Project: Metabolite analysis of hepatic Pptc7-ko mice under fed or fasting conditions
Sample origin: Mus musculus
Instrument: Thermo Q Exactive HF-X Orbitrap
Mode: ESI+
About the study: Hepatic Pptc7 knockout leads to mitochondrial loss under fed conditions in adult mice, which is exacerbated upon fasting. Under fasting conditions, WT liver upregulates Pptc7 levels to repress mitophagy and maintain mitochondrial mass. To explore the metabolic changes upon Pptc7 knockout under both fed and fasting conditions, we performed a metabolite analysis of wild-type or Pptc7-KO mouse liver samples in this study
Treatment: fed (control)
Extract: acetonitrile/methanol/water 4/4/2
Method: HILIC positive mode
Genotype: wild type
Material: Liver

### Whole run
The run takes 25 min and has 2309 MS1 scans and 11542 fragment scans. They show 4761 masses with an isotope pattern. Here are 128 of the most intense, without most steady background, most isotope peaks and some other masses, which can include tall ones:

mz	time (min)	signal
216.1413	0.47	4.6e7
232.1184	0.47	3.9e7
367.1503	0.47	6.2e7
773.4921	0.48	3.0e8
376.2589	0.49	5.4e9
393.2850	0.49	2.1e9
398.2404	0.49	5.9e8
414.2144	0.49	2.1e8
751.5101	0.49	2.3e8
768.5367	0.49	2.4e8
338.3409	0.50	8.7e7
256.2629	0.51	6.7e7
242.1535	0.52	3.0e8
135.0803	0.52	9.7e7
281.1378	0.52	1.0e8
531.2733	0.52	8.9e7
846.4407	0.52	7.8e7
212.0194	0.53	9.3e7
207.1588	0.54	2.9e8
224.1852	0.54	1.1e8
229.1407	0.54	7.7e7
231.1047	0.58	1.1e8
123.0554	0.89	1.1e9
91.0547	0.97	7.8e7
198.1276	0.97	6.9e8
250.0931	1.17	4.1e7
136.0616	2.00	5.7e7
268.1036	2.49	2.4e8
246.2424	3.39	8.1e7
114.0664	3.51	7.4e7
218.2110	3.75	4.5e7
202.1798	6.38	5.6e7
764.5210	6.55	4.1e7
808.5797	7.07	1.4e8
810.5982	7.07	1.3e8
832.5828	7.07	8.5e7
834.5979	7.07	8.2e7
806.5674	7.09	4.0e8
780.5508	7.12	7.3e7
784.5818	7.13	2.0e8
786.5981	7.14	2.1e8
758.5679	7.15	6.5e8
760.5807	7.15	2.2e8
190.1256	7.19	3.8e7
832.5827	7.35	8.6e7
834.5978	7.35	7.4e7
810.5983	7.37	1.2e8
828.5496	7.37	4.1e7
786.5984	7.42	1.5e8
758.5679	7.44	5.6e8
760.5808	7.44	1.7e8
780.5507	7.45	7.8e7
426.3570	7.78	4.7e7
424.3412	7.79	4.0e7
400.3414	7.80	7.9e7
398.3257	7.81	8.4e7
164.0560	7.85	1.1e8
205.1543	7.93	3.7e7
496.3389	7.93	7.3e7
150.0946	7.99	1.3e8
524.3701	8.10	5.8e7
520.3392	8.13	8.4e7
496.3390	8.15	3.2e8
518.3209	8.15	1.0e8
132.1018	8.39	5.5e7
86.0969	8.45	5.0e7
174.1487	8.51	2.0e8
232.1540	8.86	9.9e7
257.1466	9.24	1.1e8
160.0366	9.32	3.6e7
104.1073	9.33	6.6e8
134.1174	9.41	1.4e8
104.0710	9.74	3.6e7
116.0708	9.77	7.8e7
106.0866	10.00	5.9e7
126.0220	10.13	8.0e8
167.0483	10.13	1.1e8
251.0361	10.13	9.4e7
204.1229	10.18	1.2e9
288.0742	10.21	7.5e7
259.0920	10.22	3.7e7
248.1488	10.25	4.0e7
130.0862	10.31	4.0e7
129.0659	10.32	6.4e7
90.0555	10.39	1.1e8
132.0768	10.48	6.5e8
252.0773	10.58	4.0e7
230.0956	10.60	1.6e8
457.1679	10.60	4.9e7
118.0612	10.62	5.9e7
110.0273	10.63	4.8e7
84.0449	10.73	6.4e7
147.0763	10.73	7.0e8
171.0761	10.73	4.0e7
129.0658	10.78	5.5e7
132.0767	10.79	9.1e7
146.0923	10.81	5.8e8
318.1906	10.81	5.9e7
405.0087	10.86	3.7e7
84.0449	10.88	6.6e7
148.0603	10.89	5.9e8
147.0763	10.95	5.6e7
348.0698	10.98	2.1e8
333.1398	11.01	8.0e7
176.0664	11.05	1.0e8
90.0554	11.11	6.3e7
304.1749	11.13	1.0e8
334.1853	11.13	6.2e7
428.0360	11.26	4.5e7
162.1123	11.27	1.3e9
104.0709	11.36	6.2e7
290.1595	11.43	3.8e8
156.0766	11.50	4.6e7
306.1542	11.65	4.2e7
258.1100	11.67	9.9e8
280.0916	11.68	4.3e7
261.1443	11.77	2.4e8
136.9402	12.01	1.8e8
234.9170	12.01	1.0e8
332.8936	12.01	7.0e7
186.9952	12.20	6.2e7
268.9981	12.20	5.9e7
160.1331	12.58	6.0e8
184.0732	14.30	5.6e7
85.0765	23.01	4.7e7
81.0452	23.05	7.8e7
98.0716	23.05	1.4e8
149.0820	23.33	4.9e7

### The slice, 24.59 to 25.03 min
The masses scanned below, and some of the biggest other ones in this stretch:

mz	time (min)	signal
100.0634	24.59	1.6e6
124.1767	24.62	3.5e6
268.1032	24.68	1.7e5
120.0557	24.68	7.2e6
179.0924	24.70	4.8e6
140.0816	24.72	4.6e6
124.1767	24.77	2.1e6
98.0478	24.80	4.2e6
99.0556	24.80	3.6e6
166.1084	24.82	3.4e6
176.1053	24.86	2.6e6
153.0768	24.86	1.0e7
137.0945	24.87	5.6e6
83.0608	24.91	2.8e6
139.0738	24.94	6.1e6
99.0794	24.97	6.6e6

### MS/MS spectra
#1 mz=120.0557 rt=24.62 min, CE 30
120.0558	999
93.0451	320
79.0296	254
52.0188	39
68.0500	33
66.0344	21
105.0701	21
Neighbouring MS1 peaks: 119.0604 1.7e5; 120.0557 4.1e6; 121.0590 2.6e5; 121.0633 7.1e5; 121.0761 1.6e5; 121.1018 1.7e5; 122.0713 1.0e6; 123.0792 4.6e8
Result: Ion formula C6H6N3+; adduct and structure open. (p = 1.00).
Assigned peaks:
  m/z 52.0188 C3H2N+ (C3H4N2 lost)
  m/z 66.0344 C4H4N+ (C2H2N2 lost)
  m/z 79.0296 C4H3N2+ (C2H3N lost)
  m/z 93.0451 C5H5N2+ (HCN lost)
  m/z 120.0558 precursor

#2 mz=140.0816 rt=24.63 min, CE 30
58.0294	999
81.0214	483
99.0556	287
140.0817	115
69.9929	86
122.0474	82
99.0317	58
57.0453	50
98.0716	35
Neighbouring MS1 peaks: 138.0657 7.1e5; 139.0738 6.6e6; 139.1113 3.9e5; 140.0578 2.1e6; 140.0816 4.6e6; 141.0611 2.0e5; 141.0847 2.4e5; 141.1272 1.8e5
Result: Ion formula C6H10N3O+; adduct and structure open. (p = 0.99).
Assigned peaks:
  m/z 57.0453 C2H5N2+ (C4H5NO lost)
  m/z 58.0294 C2H4NO+ (C4H6N2 lost)
  m/z 81.0214 C4H3NO+•
  m/z 99.0556 C4H7N2O+ (C2H3N lost)
  m/z 140.0817 precursor
Candidates for C6H9N3O [M+H]+, with the chance of each:
  2-methoxy-4,6-dimethyl-1,3,5-triazine, COc1nc(C)nc(C)n1 0.11
  other 0.89

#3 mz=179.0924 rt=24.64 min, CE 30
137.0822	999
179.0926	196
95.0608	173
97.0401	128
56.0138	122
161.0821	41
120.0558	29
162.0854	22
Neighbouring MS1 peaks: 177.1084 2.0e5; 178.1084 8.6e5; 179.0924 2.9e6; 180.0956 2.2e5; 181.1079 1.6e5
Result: Ion formula C8H11N4O+; adduct and structure open. (p = 1.00).
Assigned peaks:
  m/z 56.0138 C2H2NO+ (C6H9N3 lost)
  m/z 95.0608 C5H7N2+ (C3H4N2O lost)
  m/z 97.0401 C4H5N2O+ (C4H6N2 lost)
  m/z 137.0822 C6H9N4+ (C2H2O lost)
  m/z 161.0821 C8H9N4+ (H2O lost)
  m/z 179.0926 precursor

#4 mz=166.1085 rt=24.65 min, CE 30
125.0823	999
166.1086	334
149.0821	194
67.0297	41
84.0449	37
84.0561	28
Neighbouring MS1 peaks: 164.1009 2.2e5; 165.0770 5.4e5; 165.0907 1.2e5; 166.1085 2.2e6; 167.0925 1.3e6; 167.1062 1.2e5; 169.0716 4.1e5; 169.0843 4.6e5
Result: Ion formula C7H12N5+; adduct and structure open. (p = 1.00).
Assigned peaks:
  m/z 67.0297 C3H3N2+ (C4H9N3 lost)
  m/z 125.0823 C5H9N4+ (C2H3N lost)
  m/z 149.0821 C7H9N4+ (NH3 lost)
  m/z 166.1086 precursor

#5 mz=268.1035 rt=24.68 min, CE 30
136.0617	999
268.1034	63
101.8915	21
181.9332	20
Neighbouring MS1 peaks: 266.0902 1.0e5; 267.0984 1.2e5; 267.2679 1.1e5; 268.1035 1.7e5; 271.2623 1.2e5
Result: Ion formula C10H14N5O4+; adduct and structure open. (p = 0.91).
Assigned peaks:
  m/z 136.0617 C5H6N5+ (C5H8O4 lost)
  m/z 268.1034 precursor
Candidates for C10H13N5O4 [M+H]+, with the chance of each:
  2-(hydroxymethyl)-5-(2-imino-1H-purin-9-yl)oxolane-3,4-diol, N=c1nc2c(c[nH]1)ncn2C1OC(CO)C(O)C1O 0.12
  Adenosine, Nc1ncnc2c1ncn2C1OC(CO)C(O)C1O 0.07
  2-(6-aminopurin-9-yl)-5-methoxyoxolane-3,4-diol, COC1OC(n2cnc3c(N)ncnc32)C(O)C1O 0.07
  other 0.74

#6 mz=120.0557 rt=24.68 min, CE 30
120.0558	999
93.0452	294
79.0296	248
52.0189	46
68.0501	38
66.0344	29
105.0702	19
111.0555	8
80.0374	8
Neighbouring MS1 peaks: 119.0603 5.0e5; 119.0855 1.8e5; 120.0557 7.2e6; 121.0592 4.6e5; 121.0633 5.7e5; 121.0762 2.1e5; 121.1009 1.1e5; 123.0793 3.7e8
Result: Ion formula C6H6N3+; adduct and structure open. (p = 1.00).
Assigned peaks:
  m/z 52.0189 C3H2N+ (C3H4N2 lost)
  m/z 66.0344 C4H4N+ (C2H2N2 lost)
  m/z 79.0296 C4H3N2+ (C2H3N lost)
  m/z 93.0452 C5H5N2+ (HCN lost)
  m/z 120.0558 precursor

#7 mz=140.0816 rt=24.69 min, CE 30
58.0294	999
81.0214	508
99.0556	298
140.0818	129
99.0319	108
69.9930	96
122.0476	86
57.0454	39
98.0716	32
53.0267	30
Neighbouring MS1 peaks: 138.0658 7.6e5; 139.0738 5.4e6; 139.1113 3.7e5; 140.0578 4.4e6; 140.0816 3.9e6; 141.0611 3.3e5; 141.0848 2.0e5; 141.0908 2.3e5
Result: Ion formula C6H10N3O+; adduct and structure open. (p = 0.99).
Assigned peaks:
  m/z 58.0294 C2H4NO+ (C4H6N2 lost)
  m/z 81.0214 C4H3NO+•
  m/z 99.0556 C4H7N2O+ (C2H3N lost)
  m/z 140.0818 precursor
Candidates for C6H9N3O [M+H]+, with the chance of each:
  2-methoxy-4,6-dimethyl-1,3,5-triazine, COc1nc(C)nc(C)n1 0.11
  other 0.89

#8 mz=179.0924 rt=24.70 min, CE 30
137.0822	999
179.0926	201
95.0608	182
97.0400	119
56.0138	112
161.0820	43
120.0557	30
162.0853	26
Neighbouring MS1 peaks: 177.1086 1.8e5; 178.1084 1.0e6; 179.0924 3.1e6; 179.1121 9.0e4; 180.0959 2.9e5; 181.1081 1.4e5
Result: Ion formula C8H11N4O+; adduct and structure open. (p = 1.00).
Assigned peaks:
  m/z 56.0138 C2H2NO+ (C6H9N3 lost)
  m/z 95.0608 C5H7N2+ (C3H4N2O lost)
  m/z 97.0400 C4H5N2O+ (C4H6N2 lost)
  m/z 137.0822 C6H9N4+ (C2H2O lost)
  m/z 161.0820 C8H9N4+ (H2O lost)
  m/z 179.0926 precursor

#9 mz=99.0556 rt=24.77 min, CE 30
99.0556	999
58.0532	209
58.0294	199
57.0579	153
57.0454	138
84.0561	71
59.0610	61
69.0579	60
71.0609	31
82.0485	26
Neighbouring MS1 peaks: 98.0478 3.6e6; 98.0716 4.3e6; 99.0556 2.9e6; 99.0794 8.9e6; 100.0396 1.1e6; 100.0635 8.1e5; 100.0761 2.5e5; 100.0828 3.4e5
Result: Neutral losses: C2H2O to 57.0454. Low-mass fragments fit 71.0609 C3H7N2+. The spectrum may be mixed.

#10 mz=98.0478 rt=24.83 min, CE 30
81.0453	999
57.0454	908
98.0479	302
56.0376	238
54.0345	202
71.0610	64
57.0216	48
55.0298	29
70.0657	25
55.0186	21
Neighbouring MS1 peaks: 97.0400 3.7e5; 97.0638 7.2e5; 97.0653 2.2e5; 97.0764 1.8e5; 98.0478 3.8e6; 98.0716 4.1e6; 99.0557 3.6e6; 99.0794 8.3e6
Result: Low-mass fragments fit 81.0453 C4H5N2+. The spectrum may be mixed.

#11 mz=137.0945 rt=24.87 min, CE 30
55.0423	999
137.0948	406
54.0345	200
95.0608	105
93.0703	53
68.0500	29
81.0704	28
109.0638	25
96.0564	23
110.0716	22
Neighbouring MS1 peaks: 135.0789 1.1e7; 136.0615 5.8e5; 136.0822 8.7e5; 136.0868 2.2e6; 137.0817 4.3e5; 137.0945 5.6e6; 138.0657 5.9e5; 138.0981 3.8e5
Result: Low-mass fragments fit 95.0608 C5H7N2+, 93.0703 C7H9+.

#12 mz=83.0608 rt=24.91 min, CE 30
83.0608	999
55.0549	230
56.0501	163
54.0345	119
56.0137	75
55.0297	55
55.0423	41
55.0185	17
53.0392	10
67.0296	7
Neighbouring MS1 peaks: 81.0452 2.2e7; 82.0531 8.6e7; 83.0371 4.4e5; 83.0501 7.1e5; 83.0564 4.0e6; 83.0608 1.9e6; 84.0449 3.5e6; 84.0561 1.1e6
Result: Tentative composition C4H7N2+. (p = 0.80) The spectrum may be mixed.
Assigned peaks:
  m/z 54.0345 C3H4N+ (CH3N lost)
  m/z 55.0297 C2H3N2+ (C2H4 lost)
  m/z 56.0501 C3H6N+ (HCN lost)
  m/z 83.0608 precursor
Candidates for C4H6N2 [M+H]+, with the chance of each:
  Fomepizole, Cc1cn[nH]c1 0.31
  propanimidoyl cyanide, CCC(=N)C#N 0.07
  4-methylimidazole, Cc1cnc[nH]1 0.06
  2-Methylimidazole, Cc1ncc[nH]1 0.05
  other 0.51

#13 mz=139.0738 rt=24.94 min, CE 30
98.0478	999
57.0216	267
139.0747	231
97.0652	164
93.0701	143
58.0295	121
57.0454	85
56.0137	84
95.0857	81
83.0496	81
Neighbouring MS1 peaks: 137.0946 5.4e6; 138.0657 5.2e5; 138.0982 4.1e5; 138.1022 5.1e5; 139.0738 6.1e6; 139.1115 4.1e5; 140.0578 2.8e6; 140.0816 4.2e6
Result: Low-mass fragments fit 97.0652 C6H9O+, 95.0857 C7H11+, 93.0701 C7H9+, 83.0496 C5H7O+.

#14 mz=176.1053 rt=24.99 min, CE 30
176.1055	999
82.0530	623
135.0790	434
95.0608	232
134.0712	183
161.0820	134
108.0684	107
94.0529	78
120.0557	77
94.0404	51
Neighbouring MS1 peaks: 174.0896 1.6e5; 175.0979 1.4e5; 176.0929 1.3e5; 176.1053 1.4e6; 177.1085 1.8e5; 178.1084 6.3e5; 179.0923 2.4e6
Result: Low-mass fragments fit 161.0820 C8H9N4+, 134.0712 C7H8N3+, 120.0557 C6H6N3+.

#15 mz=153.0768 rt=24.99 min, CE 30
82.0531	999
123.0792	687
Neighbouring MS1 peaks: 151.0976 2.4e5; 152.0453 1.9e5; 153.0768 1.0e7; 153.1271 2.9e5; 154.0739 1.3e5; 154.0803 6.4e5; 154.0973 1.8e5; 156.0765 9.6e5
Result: C6H9N4O+; most likely C6H8N4O as [M+H]+. No structure assigned. (p = 0.83).
Candidates for C6H8N4O [M+H]+, with the chance of each:
  2-methyl-5-(nitrosomethyl)pyrimidin-4-amine, Cc1ncc(CN=O)c(N)n1 0.08
  N-(2,6-dimethylpyrimidin-4-yl)nitrous amide, Cc1cc(NN=O)nc(C)n1 0.04
  other 0.88

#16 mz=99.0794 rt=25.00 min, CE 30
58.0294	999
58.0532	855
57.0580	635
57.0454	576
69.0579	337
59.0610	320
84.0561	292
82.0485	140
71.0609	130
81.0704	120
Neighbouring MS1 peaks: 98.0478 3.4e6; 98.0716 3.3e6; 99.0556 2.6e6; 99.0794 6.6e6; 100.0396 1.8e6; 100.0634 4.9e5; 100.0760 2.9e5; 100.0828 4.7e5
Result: Low-mass fragments fit 84.0561 C3H6N3+, 81.0704 C6H9+, 71.0609 C3H7N2+.

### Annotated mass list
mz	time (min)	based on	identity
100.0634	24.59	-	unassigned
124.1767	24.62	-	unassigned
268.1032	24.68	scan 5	C10H14N5O4+
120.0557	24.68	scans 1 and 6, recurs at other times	C6H6N3+ (perhaps background, or a peak's tail)
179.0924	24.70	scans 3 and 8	C8H11N4O+
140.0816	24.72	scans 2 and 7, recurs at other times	C6H10N3O+ (perhaps background, or a peak's tail)
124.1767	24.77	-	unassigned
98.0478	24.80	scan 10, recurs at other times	unassigned (perhaps background, or a peak's tail)
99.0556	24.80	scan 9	unassigned
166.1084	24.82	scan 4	C7H12N5+
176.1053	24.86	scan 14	unassigned
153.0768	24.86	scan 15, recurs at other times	probably C6H8N4O [M+H]+ (perhaps background, or a peak's tail)
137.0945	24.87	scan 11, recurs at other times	unassigned (perhaps background, or a peak's tail)
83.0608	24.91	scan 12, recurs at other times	tentatively C4H7N2+ (the spectrum may be mixed) (perhaps background, or a peak's tail)
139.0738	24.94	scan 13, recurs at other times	unassigned (perhaps background, or a peak's tail)
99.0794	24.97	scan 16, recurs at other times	unassigned (perhaps background, or a peak's tail)